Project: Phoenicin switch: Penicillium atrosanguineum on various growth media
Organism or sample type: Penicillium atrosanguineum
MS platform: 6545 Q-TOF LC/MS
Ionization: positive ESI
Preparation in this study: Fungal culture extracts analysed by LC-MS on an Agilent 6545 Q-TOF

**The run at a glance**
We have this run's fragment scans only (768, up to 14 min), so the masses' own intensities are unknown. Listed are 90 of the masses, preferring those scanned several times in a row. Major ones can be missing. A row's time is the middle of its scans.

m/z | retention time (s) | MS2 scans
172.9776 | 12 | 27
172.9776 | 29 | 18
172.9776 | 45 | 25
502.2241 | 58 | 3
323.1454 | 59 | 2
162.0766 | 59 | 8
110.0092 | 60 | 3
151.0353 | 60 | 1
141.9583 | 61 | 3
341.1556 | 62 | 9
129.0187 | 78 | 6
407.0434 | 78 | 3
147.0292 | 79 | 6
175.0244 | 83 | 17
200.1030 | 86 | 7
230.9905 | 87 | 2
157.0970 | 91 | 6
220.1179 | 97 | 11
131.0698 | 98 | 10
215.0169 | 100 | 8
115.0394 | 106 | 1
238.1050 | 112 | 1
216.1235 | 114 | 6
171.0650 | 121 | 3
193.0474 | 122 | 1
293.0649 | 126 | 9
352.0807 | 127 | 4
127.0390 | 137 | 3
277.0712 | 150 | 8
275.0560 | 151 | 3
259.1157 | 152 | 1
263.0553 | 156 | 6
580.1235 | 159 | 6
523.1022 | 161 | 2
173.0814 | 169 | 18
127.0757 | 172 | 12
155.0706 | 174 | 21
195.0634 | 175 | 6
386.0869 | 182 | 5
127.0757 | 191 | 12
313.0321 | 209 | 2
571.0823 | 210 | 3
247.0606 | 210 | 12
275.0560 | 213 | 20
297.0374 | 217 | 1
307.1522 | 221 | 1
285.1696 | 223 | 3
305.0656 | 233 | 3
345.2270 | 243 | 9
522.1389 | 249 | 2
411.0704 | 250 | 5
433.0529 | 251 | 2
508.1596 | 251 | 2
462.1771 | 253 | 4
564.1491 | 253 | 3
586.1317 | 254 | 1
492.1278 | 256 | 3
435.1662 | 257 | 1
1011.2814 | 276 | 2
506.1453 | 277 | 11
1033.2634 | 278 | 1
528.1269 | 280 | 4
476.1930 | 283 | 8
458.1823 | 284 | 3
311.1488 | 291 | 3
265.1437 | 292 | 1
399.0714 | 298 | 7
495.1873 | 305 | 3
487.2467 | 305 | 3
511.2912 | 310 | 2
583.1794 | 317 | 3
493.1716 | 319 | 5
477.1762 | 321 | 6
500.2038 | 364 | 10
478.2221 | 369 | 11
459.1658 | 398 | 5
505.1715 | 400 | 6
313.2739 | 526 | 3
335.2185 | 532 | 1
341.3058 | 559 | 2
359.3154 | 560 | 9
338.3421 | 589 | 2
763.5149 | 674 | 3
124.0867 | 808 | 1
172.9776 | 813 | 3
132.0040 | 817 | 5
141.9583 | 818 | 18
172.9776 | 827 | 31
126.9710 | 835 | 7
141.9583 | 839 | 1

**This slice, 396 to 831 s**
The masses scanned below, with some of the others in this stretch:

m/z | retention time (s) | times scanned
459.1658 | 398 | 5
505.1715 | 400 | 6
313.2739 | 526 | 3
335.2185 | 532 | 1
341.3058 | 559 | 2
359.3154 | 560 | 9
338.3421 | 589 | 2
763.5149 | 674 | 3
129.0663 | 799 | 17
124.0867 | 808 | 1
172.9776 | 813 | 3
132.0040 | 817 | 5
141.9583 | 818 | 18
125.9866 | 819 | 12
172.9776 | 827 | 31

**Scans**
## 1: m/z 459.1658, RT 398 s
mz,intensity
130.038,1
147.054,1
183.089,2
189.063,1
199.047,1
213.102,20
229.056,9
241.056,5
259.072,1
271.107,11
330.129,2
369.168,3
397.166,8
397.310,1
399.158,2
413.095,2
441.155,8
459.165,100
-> Ion formula C25H23N4O5+; adduct and structure open.
Assigned peaks: m/z 459.165 C25H23N4O5+ (precursor) | m/z 441.155 C25H21N4O4+ | m/z 397.166 C24H21N4O2+ | m/z 271.107 C15H15N2O3+ | m/z 241.056 C8H9N4O5+ | m/z 229.056 C7H9N4O5+ | m/z 213.102 C13H13N2O+ | m/z 189.063 C5H9N4O4+ | m/z 147.054 C8H7N2O+
Structure candidates, most likely first: CC(=O)c1nc2ccccc2c(=O)n1C1CC2(OC1=O)c1ccccc1N1C(=O)C(C)(C)NC12 as [M+H]+: 0.07 | CC(=O)c1nc2ccccc2c(=O)n1C(CC1(O)c2ccccc2N2C(=O)C(C)(C)NC21)C(=O)O as [M+H-H2O]+: 0.04 | not listed: 0.89

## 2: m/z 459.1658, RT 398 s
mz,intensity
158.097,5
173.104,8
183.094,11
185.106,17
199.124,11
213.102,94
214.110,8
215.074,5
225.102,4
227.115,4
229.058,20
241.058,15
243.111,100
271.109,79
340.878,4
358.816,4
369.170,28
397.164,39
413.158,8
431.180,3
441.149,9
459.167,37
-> Ion formula C25H23N4O5+; adduct and structure open. Likely class: Carboxylic acids and derivatives.
Assigned peaks: m/z 459.167 C25H23N4O5+ (precursor) | m/z 413.158 C24H21N4O3+ | m/z 397.164 C24H21N4O2+ | m/z 369.170 C23H21N4O+ | m/z 271.109 C15H15N2O3+ | m/z 243.111 C14H15N2O2+ | m/z 229.058 C7H9N4O5+ | m/z 225.102 C14H13N2O+ | m/z 213.102 C13H13N2O+
Structure candidates, most likely first: CC(=O)c1nc2ccccc2c(=O)n1C1CC2(OC1=O)c1ccccc1N1C(=O)C(C)(C)NC12 as [M+H]+: 0.08 | CC(=O)c1nc2ccccc2c(=O)n1C(CC1(O)c2ccccc2N2C(=O)C(C)(C)NC21)C(=O)O as [M+H-H2O]+: 0.04 | not listed: 0.88

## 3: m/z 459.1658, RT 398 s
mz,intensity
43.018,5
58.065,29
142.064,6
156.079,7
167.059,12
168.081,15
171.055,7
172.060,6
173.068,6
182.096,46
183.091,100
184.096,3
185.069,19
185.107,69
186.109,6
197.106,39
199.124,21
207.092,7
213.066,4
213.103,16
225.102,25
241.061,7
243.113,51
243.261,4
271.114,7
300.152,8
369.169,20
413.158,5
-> Likely formula C25H22N4O5 ([M+H]+, ion C25H23N4O5+).
Assigned peaks: m/z 413.158 C24H21N4O3+ | m/z 369.169 C23H21N4O+ | m/z 243.113 C14H15N2O2+ | m/z 241.061 C13H9N2O3+ | m/z 225.102 C14H13N2O+ | m/z 213.103 C13H13N2O+ | m/z 207.092 C14H11N2+ | m/z 199.124 C13H15N2+ | m/z 197.106 C13H13N2+ | m/z 185.107 C12H13N2+ | m/z 185.069 C8H11NO4+• | m/z 183.091 C12H11N2+ | m/z 182.096 C13H12N+ | m/z 172.060 C7H10NO4+ | m/z 171.055 C10H7N2O+ | m/z 168.081 C12H10N+ | m/z 167.059 C11H7N2+ | m/z 142.064 C10H8N+ | m/z 58.065 C3H8N+ | m/z 43.018 C2H3O+
Structure candidates, most likely first: CC(=O)c1nc2ccccc2c(=O)n1C1CC2(OC1=O)c1ccccc1N1C(=O)C(C)(C)NC12 as [M+H]+: 0.14 | CC(=O)N1C2N(C(=O)C1(C)C)c1ccccc1C21CC(n2cnc3ccccc3c2=O)C(=O)O1 as [M+H]+ (in silico): 0.05 | CC(=O)c1nc2ccccc2c(=O)n1C(CC1(O)c2ccccc2N2C(=O)C(C)(C)NC21)C(=O)O as [M+H-H2O]+: 0.04 | not listed: 0.77

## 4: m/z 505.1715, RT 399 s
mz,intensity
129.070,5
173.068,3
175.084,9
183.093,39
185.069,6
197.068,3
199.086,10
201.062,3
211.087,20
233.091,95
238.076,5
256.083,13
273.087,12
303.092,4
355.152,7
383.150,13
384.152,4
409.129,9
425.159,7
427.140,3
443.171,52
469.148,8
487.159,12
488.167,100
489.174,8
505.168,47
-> Likely formula C26H24N4O7 ([M+H]+, ion C26H25N4O7+). Likely class: Carboxylic acids and derivatives.
Assigned peaks: m/z 505.168 C26H25N4O7+ (precursor) | m/z 488.167 C26H24N4O6+• | m/z 487.159 C26H23N4O6+ | m/z 469.148 C26H21N4O5+ | m/z 443.171 C25H23N4O4+ | m/z 303.092 C10H15N4O7+ | m/z 273.087 C14H13N2O4+ | m/z 256.083 C14H12N2O3+• | m/z 233.091 C12H13N2O3+ | m/z 211.087 C13H11N2O+ | m/z 199.086 C12H11N2O+ | m/z 185.069 C11H9N2O+ | m/z 129.070 C10H9+
Structure candidates for C26H24N4O7 [M+H]+, most likely first: Tryptoquialanine B, CC(=O)OC(C)c1nc2ccccc2c(=O)n1C1CC2(OC1=O)c1ccccc1N1C(=O)C(C)N(O)C12: 0.17 | not listed: 0.83

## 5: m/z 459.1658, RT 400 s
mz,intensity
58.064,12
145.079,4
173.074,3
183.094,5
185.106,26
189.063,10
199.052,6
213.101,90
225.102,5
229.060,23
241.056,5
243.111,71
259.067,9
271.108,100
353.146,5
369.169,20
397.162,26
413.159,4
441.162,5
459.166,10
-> Ion formula C25H23N4O5+; adduct and structure open. Likely class: Carboxylic acids and derivatives.
Assigned peaks: m/z 459.166 C25H23N4O5+ (precursor) | m/z 369.169 C23H21N4O+ | m/z 271.108 C15H15N2O3+ | m/z 243.111 C14H15N2O2+ | m/z 241.056 C8H9N4O5+ | m/z 229.060 C12H9N2O3+ | m/z 225.102 C14H13N2O+ | m/z 213.101 C13H13N2O+ | m/z 185.106 C12H13N2+ | m/z 58.064 C3H8N+
Structure candidates, most likely first: CC(=O)c1nc2ccccc2c(=O)n1C1CC2(OC1=O)c1ccccc1N1C(=O)C(C)(C)NC12 as [M+H]+: 0.08 | CC(=O)c1nc2ccccc2c(=O)n1C(CC1(O)c2ccccc2N2C(=O)C(C)(C)NC21)C(=O)O as [M+H-H2O]+: 0.04 | not listed: 0.88

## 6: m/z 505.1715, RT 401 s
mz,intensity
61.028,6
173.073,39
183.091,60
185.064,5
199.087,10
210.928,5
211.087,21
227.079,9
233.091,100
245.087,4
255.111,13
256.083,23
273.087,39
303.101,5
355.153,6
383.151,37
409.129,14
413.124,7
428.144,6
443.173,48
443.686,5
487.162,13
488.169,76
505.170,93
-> Likely formula C26H24N4O7 ([M+H]+, ion C26H25N4O7+). Likely class: Carboxylic acids and derivatives.
Assigned peaks: m/z 505.170 C26H25N4O7+ (precursor) | m/z 488.169 C26H24N4O6+• | m/z 487.162 C26H23N4O6+ | m/z 443.173 C25H23N4O4+ | m/z 428.144 C21H22N3O7+ | m/z 413.124 C23H17N4O4+ | m/z 303.101 C20H15O3+ | m/z 273.087 C14H13N2O4+ | m/z 256.083 C11H14NO6+ | m/z 255.111 C15H15N2O2+ | m/z 245.087 C8H13N4O5+ | m/z 233.091 C12H13N2O3+ | m/z 211.087 C13H11N2O+ | m/z 199.087 C12H11N2O+ | m/z 183.091 C12H11N2+ | m/z 61.028 C2H5O2+
Structure candidates for C26H24N4O7 [M+H]+, most likely first: Tryptoquialanine B, CC(=O)OC(C)c1nc2ccccc2c(=O)n1C1CC2(OC1=O)c1ccccc1N1C(=O)C(C)N(O)C12: 0.17 | not listed: 0.83

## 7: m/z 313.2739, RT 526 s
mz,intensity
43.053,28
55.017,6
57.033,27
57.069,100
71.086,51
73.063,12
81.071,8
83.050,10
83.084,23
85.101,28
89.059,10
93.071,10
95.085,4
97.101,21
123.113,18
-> Ion formula C19H37O3+; adduct and structure open. Likely class: Glycerolipids.
Assigned peaks: m/z 97.101 C7H13+ | m/z 95.085 C7H11+ | m/z 93.071 C7H9+ | m/z 85.101 C6H13+ | m/z 83.084 C6H11+ | m/z 83.050 C5H7O+ | m/z 81.071 C6H9+ | m/z 71.086 C5H11+ | m/z 57.069 C4H9+ | m/z 57.033 C3H5O+ | m/z 55.017 C3H3O+

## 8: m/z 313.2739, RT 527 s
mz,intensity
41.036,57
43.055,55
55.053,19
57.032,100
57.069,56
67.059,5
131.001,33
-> Ion formula C19H37O3+; adduct and structure open.
Assigned peaks: m/z 57.069 C4H9+ | m/z 57.032 C3H5O+ | m/z 55.053 C4H7+ | m/z 43.055 C3H7+

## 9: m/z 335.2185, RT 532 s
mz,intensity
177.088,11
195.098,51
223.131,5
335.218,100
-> Likely formula C18H32O4 ([M+Na]+, ion C18H32NaO4+).
Assigned peaks: m/z 335.218 C18H32NaO4+ (precursor) | m/z 223.131 C11H20NaO3+ | m/z 195.098 C9H16NaO3+ | m/z 177.088 C9H14NaO2+

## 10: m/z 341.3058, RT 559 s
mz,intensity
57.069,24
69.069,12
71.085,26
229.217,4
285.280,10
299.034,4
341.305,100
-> Ion formula probably C21H41O3+.
Assigned peaks: m/z 341.305 C21H41O3+ (precursor) | m/z 285.280 C18H37O2+ | m/z 229.217 C14H29O2+ | m/z 71.085 C5H11+ | m/z 69.069 C5H9+ | m/z 57.069 C4H9+

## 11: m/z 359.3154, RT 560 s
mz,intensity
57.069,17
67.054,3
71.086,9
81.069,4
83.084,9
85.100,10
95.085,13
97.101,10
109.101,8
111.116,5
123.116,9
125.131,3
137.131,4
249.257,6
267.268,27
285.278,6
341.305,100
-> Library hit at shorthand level: MG 18:0 | C21H42O4 | [M+H]+. Compound class: monoacylglycerol.
Assigned peaks: m/z 341.305 C21H41O3+ | m/z 285.278 C18H37O2+ | m/z 267.268 C18H35O+ | m/z 249.257 C18H33+ | m/z 137.131 C10H17+ | m/z 123.116 C9H15+ | m/z 111.116 C8H15+ | m/z 109.101 C8H13+ | m/z 97.101 C7H13+ | m/z 95.085 C7H11+ | m/z 85.100 C6H13+ | m/z 83.084 C6H11+ | m/z 81.069 C6H9+ | m/z 71.086 C5H11+ | m/z 67.054 C5H7+ | m/z 57.069 C4H9+

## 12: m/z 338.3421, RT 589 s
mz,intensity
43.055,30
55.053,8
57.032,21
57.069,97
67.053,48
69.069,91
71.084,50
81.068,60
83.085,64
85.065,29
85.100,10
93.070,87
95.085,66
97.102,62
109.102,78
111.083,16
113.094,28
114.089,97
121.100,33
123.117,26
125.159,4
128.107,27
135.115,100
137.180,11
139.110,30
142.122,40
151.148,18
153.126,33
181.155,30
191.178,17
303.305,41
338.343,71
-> Ion formula C22H44NO+; adduct and structure open. Likely class: Fatty Acyls.
Assigned peaks: m/z 338.343 C22H44NO+ (precursor) | m/z 303.305 C22H39+ | m/z 153.126 C10H17O+ | m/z 151.148 C11H19+ | m/z 142.122 C8H16NO+ | m/z 128.107 C7H14NO+ | m/z 123.117 C9H15+ | m/z 121.100 C9H13+ | m/z 109.102 C8H13+ | m/z 97.102 C7H13+ | m/z 95.085 C7H11+ | m/z 93.070 C7H9+ | m/z 85.065 C5H9O+ | m/z 83.085 C6H11+ | m/z 71.084 C5H11+ | m/z 69.069 C5H9+ | m/z 67.053 C5H7+ | m/z 57.069 C4H9+ | m/z 57.032 C3H5O+ | m/z 55.053 C4H7+ | m/z 43.055 C3H7+

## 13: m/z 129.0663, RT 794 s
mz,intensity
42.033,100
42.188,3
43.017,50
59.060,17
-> Ion formula probably C5H9N2O2+.
Assigned peaks: m/z 59.060 C2H7N2+ | m/z 43.017 C2H3O+ | m/z 42.033 C2H4N+
Structure candidates, most likely first: CC(=O)NCC(N)C(=O)O as [M+H-H2O]+: 0.09 | N-(2-oxoazetidin-3-yl)acetamide, CC(=O)NC1CNC1=O as [M+H]+: 0.04 | not listed: 0.87

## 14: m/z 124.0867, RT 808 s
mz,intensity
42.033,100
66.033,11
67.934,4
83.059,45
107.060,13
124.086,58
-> Ion formula C6H10N3+; adduct and structure open.
Assigned peaks: m/z 124.086 C6H10N3+ (precursor) | m/z 107.060 C6H7N2+ | m/z 66.033 C4H4N+ | m/z 42.033 C2H4N+

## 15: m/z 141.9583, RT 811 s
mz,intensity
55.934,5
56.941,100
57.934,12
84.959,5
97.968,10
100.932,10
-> Likely inorganic or metal-containing ion.

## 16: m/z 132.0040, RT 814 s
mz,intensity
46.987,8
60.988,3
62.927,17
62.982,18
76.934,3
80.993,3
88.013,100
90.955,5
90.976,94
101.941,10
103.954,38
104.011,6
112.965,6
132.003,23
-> Likely inorganic or metal-containing ion. A better scan would help confirm this.

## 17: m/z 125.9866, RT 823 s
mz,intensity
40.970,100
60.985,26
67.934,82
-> Likely inorganic or metal-containing ion. A better scan would help confirm this.

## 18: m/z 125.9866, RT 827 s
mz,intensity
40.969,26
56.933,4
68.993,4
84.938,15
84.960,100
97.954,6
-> Likely inorganic or metal-containing ion. A better scan would help confirm this.

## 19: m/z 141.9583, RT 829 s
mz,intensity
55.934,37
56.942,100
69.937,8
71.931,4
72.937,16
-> Likely inorganic or metal-containing ion.

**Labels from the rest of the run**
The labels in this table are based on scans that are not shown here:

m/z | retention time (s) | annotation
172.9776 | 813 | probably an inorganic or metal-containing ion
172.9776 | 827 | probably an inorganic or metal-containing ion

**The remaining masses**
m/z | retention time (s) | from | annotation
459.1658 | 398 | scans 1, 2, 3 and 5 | probably C25H22N4O5 [M+H]+
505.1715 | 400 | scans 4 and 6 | probably C26H24N4O7 [M+H]+
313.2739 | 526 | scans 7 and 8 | C19H37O3+
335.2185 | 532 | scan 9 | probably C18H32O4 [M+Na]+
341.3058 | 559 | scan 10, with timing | probably [M+H-H2O]+ of the molecule that gives 359.3154 (putatively MG 18:0)
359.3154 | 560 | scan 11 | putatively MG 18:0, C21H42O4 [M+H]+
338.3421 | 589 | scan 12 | C22H44NO+
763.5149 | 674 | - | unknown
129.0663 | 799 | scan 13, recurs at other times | tentatively C5H9N2O2+ (perhaps background, or a peak's tail)
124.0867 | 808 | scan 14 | C6H10N3+
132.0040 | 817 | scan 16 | probably an inorganic or metal-containing ion
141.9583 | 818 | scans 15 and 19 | probably an inorganic or metal-containing ion
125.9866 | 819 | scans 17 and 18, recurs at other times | probably an inorganic or metal-containing ion (perhaps background, or a peak's tail)

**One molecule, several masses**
- At 560 s, 2 masses probably come from one molecule, putatively MG 18:0 (C21H42O4): 359.3154 [M+H]+ and 341.3058 [M+H-H2O]+.